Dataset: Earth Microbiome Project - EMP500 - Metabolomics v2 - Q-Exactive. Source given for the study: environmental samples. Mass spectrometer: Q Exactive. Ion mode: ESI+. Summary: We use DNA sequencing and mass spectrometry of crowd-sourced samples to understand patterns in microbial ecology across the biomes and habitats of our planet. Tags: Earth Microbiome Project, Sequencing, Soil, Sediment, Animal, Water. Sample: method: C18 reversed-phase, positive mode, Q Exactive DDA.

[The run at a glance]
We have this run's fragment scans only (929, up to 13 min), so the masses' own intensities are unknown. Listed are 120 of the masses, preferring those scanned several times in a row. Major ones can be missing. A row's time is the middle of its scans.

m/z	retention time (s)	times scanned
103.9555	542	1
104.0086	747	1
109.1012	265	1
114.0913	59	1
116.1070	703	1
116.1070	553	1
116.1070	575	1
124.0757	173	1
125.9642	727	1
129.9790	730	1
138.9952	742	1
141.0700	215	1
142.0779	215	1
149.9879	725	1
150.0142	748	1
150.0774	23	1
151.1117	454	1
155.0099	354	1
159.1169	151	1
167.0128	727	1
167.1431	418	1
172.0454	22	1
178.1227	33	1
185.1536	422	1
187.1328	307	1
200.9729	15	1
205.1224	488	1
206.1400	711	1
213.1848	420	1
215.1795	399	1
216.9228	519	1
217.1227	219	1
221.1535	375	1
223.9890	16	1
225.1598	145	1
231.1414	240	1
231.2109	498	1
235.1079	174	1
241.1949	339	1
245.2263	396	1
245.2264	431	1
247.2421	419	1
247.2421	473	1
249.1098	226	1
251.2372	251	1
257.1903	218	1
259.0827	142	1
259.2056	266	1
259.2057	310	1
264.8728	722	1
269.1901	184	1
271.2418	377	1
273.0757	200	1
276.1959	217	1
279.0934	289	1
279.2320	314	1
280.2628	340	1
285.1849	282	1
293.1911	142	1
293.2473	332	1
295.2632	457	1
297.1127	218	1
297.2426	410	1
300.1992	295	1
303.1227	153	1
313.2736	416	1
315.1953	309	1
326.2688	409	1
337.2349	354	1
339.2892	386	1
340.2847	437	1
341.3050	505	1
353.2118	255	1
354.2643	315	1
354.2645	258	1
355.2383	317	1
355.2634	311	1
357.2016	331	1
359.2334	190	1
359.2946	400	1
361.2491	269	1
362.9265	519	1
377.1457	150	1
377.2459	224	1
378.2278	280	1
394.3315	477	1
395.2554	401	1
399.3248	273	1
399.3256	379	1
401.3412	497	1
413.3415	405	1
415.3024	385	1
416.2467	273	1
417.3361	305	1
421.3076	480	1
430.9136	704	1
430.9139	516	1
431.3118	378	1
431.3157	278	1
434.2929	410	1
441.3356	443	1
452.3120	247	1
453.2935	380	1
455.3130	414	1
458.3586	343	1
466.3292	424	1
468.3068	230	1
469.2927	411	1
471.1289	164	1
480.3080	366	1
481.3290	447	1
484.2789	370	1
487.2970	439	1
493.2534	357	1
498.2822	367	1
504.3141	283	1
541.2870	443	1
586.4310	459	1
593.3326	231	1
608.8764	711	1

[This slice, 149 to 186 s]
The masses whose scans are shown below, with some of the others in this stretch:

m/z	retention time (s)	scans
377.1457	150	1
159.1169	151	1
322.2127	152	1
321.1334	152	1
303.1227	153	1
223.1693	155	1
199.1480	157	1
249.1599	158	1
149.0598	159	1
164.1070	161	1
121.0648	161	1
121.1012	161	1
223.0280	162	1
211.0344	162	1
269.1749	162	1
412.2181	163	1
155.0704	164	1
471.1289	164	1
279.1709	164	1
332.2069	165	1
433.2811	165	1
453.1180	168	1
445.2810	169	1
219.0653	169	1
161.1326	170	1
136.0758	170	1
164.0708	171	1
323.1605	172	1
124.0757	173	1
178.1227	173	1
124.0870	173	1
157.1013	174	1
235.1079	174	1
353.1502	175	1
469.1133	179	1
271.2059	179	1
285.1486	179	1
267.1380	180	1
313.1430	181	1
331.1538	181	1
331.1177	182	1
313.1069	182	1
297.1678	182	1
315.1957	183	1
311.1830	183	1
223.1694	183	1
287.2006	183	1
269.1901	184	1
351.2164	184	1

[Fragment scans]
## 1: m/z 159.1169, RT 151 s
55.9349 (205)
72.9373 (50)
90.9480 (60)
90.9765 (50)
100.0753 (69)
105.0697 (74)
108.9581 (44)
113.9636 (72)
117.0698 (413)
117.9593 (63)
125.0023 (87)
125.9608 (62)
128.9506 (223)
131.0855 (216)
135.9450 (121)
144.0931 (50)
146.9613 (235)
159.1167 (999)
The ion is C12H15+. A better scan would help confirm this.

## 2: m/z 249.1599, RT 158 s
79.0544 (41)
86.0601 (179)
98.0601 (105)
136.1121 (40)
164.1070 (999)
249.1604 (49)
Assigned ions: 164.1070 C10H14NO+, 98.0601 C5H8NO+, 86.0601 C4H8NO+. C14H21N2O2+; most likely C14H20N2O2 as [M+H]+. No structure assigned.

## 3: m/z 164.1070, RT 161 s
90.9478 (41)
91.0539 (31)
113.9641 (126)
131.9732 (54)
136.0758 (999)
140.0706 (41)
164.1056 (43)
The ion is C10H14NO+. A better scan would help confirm this.

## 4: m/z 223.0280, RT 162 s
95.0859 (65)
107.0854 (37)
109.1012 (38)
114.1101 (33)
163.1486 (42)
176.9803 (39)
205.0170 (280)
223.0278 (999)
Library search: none. No confident formula. Mass differences fit H2O to 205.0170.

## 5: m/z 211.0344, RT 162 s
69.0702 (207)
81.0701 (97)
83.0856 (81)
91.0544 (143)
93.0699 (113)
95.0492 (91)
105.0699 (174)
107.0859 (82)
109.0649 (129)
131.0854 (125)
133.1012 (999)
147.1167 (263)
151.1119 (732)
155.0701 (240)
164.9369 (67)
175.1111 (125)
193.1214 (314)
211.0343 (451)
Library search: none. No confident formula.

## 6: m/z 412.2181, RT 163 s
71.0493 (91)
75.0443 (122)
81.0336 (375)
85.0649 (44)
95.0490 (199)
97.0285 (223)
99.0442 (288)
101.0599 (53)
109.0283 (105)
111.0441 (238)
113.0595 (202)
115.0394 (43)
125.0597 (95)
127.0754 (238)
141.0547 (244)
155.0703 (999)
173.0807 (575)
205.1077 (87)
Fragment formulas: 173.0807 C8H13O4+, 155.0703 C8H11O3+. C17H34NO10+; most likely C17H30O10 as [M+NH4]+. No structure assigned.

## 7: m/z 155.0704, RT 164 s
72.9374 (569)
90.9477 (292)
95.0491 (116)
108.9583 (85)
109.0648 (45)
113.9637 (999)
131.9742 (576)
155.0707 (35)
Assigned product ions: 109.0648 C7H9O+, 95.0491 C6H7O+. The ion is C8H11O3+. Much of the strong signal is not assigned to this ion.

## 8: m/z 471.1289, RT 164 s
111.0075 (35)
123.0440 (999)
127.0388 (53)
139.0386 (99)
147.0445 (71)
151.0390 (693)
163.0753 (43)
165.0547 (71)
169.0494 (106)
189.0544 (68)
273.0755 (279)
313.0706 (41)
Peaks explained: 273.0755 C15H13O5+, 151.0390 C8H7O3+, 123.0440 C7H7O2+. Best ion formula, uncertain: C24H23O10+.

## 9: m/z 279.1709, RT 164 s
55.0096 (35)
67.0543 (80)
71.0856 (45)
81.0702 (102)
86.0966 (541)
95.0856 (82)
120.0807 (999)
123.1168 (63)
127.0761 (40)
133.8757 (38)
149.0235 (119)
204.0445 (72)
Fragment formulas: 149.0235 C8H5O3+, 120.0807 C8H10N+, 86.0966 C5H12N+, 81.0702 C6H9+. C15H23N2O3+; most likely C15H22N2O3 as [M+H]+. No structure assigned.
Candidates for C15H22N2O3 [M+H]+, with the chance of each:
0.12 H-Leu-Phe-OH, CC(C)CC(N)C(=O)NC(Cc1ccccc1)C(=O)O
0.06 H-Phe-Leu-OH, CC(C)CC(NC(=O)C(N)Cc1ccccc1)C(=O)O
0.05 H-Ile-Phe, CCC(C)C(N)C(=O)NC(Cc1ccccc1)C(=O)O
0.03 Phenylalanylisoleucine, CCC(C)C(NC(=O)C(N)Cc1ccccc1)C(=O)O
0.74 none of these

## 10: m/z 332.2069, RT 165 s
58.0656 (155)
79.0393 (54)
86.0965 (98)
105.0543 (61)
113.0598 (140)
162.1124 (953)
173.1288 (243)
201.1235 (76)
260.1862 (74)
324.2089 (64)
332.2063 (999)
Likely the lipid CAR 9:1;O2 (C16H29NO6, [M+H]+). A better scan would help confirm this.

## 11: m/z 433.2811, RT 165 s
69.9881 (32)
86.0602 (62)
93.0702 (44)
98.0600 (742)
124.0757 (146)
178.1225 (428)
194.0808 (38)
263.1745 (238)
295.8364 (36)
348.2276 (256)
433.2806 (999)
Assigned ions: 348.2276 C19H30N3O3+, 263.1745 C15H23N2O2+, 178.1225 C11H16NO+, 98.0600 C5H8NO+. [M+H]+ of C23H36N4O4, probably O=C1CCCN1CCC(CC(CCN1CCCC1=O)N1CCCC1=O)N1CCCC1=O.
Candidates for C23H36N4O4 [M+H]+, with the chance of each:
0.70 O=C1CCCN1CCC(CC(CCN1CCCC1=O)N1CCCC1=O)N1CCCC1=O
0.30 none of these

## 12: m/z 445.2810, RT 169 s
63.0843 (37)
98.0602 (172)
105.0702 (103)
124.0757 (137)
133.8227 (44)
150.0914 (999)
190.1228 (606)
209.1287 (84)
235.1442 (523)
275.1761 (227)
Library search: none. Candidate ion formulas, none certain: C24H37N4O4+, score 0.68. If right, neutral C24H36N4O4, [M+H]+. If C24H37N4O4+: fragments: 275.1761 C16H23N2O2+, 235.1442 C13H19N2O2+, 190.1228 C12H16NO+, 150.0914 C9H12NO+.

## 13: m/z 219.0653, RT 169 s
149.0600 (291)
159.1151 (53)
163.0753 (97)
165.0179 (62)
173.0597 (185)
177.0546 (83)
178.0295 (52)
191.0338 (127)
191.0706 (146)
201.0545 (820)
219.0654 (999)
Assigned ions: 201.0545 C12H9O3+, 173.0597 C11H9O2+, 149.0600 C9H9O2+. C12H11O4+; most likely C12H10O4 as [M+H]+. No structure assigned.

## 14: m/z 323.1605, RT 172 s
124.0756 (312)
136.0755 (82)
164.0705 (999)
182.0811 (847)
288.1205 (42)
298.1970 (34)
Best ion formula, uncertain: C16H23N2O5+.

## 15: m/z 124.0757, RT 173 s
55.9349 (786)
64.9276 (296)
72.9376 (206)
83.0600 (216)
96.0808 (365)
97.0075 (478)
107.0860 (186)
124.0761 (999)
Best ion formula, uncertain: C7H10NO+.

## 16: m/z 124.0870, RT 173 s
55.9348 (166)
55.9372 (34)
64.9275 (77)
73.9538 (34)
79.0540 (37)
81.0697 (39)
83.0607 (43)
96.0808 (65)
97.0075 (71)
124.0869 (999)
Best ion formula, uncertain: C6H10N3+. A better scan would help confirm this.

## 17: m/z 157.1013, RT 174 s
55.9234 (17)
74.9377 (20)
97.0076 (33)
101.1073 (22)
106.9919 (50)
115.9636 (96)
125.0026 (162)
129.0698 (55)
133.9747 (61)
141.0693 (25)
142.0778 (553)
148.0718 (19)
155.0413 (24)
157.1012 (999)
Best ion formula, uncertain: C12H13+. Possibly formed in the source.

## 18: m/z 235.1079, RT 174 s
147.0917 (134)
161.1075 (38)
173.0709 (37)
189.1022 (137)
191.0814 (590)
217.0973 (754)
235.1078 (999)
Fragments: 217.0973 C12H13N2O2+, 191.0814 C10H11N2O2+, 189.1022 C11H13N2O+. Tentatively 4-(2-hydroxyethyl)-6,7-dimethyl-1H-quinoxaline-2,3-dione, Cc1cc2[nH]c(=O)c(=O)n(CCO)c2cc1C (C12H14N2O3, [M+H]+).
Candidates for C12H14N2O3 [M+H]+, with the chance of each:
0.56 4-(2-hydroxyethyl)-6,7-dimethyl-1H-quinoxaline-2,3-dione, Cc1cc2[nH]c(=O)c(=O)n(CCO)c2cc1C
0.44 none of these

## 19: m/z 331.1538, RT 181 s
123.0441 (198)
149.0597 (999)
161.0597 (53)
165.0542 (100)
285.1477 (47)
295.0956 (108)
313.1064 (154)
Assigned product ions: 165.0542 C9H9O3+, 149.0597 C9H9O2+, 123.0441 C7H7O2+. The ion is C19H23O5+.

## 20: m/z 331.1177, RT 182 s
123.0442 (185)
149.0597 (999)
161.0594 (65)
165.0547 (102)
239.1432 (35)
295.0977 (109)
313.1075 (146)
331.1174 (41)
Fragments: 313.1075 C18H17O5+, 165.0547 C9H9O3+, 149.0597 C9H9O2+, 123.0442 C7H7O2+. C18H19O6+; most likely C18H18O6 as [M+H]+. No structure assigned. Likely class: Furanoid lignans.
Candidates for C18H18O6 [M+H]+, with the chance of each:
0.13 3,4-bis[(3,4-dihydroxyphenyl)methyl]oxolan-2-one, O=C1OCC(Cc2ccc(O)c(O)c2)C1Cc1ccc(O)c(O)c1
0.06 O=C1OCC(Cc2cc(O)cc(O)c2)C1Cc1cc(O)cc(O)c1 (in silico)
0.81 none of these

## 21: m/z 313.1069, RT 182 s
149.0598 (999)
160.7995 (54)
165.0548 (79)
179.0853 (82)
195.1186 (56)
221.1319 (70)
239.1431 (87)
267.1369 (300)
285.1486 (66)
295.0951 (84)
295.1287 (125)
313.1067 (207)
Appears at about the same time as scan 20, and together they fit one molecule, C18H18O6, as [M+H]+ there and [M+H-H2O]+ here. That would make the ion C18H17O5+.

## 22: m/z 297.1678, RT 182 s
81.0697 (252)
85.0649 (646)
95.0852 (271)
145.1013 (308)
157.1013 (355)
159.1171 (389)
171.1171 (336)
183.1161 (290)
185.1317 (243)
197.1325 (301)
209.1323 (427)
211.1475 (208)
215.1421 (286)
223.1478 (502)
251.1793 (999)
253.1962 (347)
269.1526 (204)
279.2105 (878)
Best ion formula, uncertain: C14H26NaO5+. The call may need more than this one scan.

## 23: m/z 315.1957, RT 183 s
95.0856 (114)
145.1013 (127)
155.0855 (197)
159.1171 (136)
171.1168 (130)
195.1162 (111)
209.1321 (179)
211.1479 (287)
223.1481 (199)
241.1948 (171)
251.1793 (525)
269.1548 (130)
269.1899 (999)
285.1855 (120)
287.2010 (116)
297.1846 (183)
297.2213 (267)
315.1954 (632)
Assigned product ions: 297.1846 C20H25O2+, 269.1899 C19H25O+, 251.1793 C19H23+, 223.1481 C17H19+, 211.1479 C16H19+, 155.0855 C12H11+. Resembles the [M+H]+ spectrum of 7beta,18-Dihydroxykaurenolide (C=C1CC23CC1CCC2C1(C)CCCC2(CO)C(=O)OC(C21)C3O, m/z 333.2060); the precursor differs by -H2O. Ion formula C20H27O3+. The scaffold is a hypothesis.

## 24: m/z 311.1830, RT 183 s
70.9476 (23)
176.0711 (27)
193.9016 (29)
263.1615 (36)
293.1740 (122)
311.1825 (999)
Best ion formula, uncertain: C15H28NaO5+. A better scan would help confirm this.

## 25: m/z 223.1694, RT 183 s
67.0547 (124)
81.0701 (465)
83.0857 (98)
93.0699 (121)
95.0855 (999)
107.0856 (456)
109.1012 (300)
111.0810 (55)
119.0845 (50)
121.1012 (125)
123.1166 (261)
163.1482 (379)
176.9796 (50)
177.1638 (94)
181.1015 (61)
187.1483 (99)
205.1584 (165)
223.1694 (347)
Peaks explained: 95.0855 C7H11+, 81.0701 C6H9+. The ion is C14H23O2+.

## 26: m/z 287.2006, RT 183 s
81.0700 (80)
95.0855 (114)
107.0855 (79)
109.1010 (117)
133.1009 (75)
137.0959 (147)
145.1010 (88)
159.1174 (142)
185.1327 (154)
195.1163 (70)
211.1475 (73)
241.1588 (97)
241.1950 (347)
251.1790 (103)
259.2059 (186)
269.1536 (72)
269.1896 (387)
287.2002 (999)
Fragment formulas: 269.1896 C19H25O+, 259.2059 C18H27O+, 241.1950 C18H25+, 185.1327 C14H17+, 159.1174 C12H15+, 137.0959 C9H13O+. The ion is C19H27O2+.

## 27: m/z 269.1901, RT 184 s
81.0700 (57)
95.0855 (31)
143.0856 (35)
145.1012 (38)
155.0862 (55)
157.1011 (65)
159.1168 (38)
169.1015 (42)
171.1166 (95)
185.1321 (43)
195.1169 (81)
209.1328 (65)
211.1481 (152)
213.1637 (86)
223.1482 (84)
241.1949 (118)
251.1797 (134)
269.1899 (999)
Assigned product ions: 251.1797 C19H23+, 211.1481 C16H19+. The ion is C19H25O+.

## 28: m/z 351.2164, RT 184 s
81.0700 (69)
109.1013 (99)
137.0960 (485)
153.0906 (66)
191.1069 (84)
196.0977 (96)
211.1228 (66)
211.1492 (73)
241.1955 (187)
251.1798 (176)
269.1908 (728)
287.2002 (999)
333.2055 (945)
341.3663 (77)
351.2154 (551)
Peaks explained: 333.2055 C20H29O4+, 287.2002 C19H27O2+, 269.1908 C19H25O+, 251.1798 C19H23+, 241.1955 C18H25+, 137.0960 C9H13O+. C20H31O5+; most likely C20H30O5 as [M+H]+. No structure assigned.

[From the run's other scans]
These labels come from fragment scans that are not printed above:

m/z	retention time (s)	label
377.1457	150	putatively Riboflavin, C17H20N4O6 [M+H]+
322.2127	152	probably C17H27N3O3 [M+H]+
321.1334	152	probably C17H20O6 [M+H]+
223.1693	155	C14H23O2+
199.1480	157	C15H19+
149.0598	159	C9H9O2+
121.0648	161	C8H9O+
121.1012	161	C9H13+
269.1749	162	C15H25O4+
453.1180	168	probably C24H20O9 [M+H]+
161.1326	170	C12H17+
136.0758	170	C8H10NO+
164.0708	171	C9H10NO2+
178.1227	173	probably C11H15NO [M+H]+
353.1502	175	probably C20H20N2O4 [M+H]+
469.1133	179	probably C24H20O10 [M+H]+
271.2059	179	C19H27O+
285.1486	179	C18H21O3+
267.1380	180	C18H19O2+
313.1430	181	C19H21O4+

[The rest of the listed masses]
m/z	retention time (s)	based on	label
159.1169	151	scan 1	probably C12H15+
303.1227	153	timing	probably [M+H-H2O]+ of the molecule that gives 321.1334 (C17H20O6)
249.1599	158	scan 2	probably C14H20N2O2 [M+H]+
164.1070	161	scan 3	probably C10H14NO+
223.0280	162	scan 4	unknown
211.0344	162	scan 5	unknown
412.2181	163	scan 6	probably C17H30O10 [M+NH4]+
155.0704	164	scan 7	probably C8H11O3+ (the spectrum may be mixed)
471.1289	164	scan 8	tentatively C24H23O10+
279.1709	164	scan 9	probably C15H22N2O3 [M+H]+
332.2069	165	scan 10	likely CAR 9:1;O2, C16H29NO6 [M+H]+
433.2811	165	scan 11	likely O=C1CCCN1CCC(CC(CCN1CCCC1=O)N1CCCC1=O)N1CCCC1=O, C23H36N4O4 [M+H]+, usually a lab contaminant
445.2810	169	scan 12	unknown
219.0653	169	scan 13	probably C12H10O4 [M+H]+
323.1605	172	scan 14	tentatively C16H23N2O5+
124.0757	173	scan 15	tentatively C7H10NO+
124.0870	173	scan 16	tentatively C6H10N3+
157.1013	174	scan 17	tentatively C12H13+
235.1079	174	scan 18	tentatively 4-(2-hydroxyethyl)-6,7-dimethyl-1H-quinoxaline-2,3-dione, C12H14N2O3 [M+H]+
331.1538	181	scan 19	C19H23O5+
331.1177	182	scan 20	probably C18H18O6 [M+H]+
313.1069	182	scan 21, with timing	probably [M+H-H2O]+ of the molecule that gives 331.1177 (C18H18O6)
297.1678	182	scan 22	tentatively C14H26NaO5+
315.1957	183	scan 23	C20H27O3+
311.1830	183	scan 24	tentatively C15H28NaO5+
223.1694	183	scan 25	C14H23O2+
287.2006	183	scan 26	C19H27O2+
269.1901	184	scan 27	C19H25O+
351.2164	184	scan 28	probably C20H30O5 [M+H]+

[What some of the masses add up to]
- At 152 s, 2 masses probably come from one molecule, C17H20O6: 321.1334 [M+H]+ and 303.1227 [M+H-H2O]+.
- At 182 s, 2 masses probably come from one molecule, C18H18O6: 331.1177 [M+H]+ and 313.1069 [M+H-H2O]+.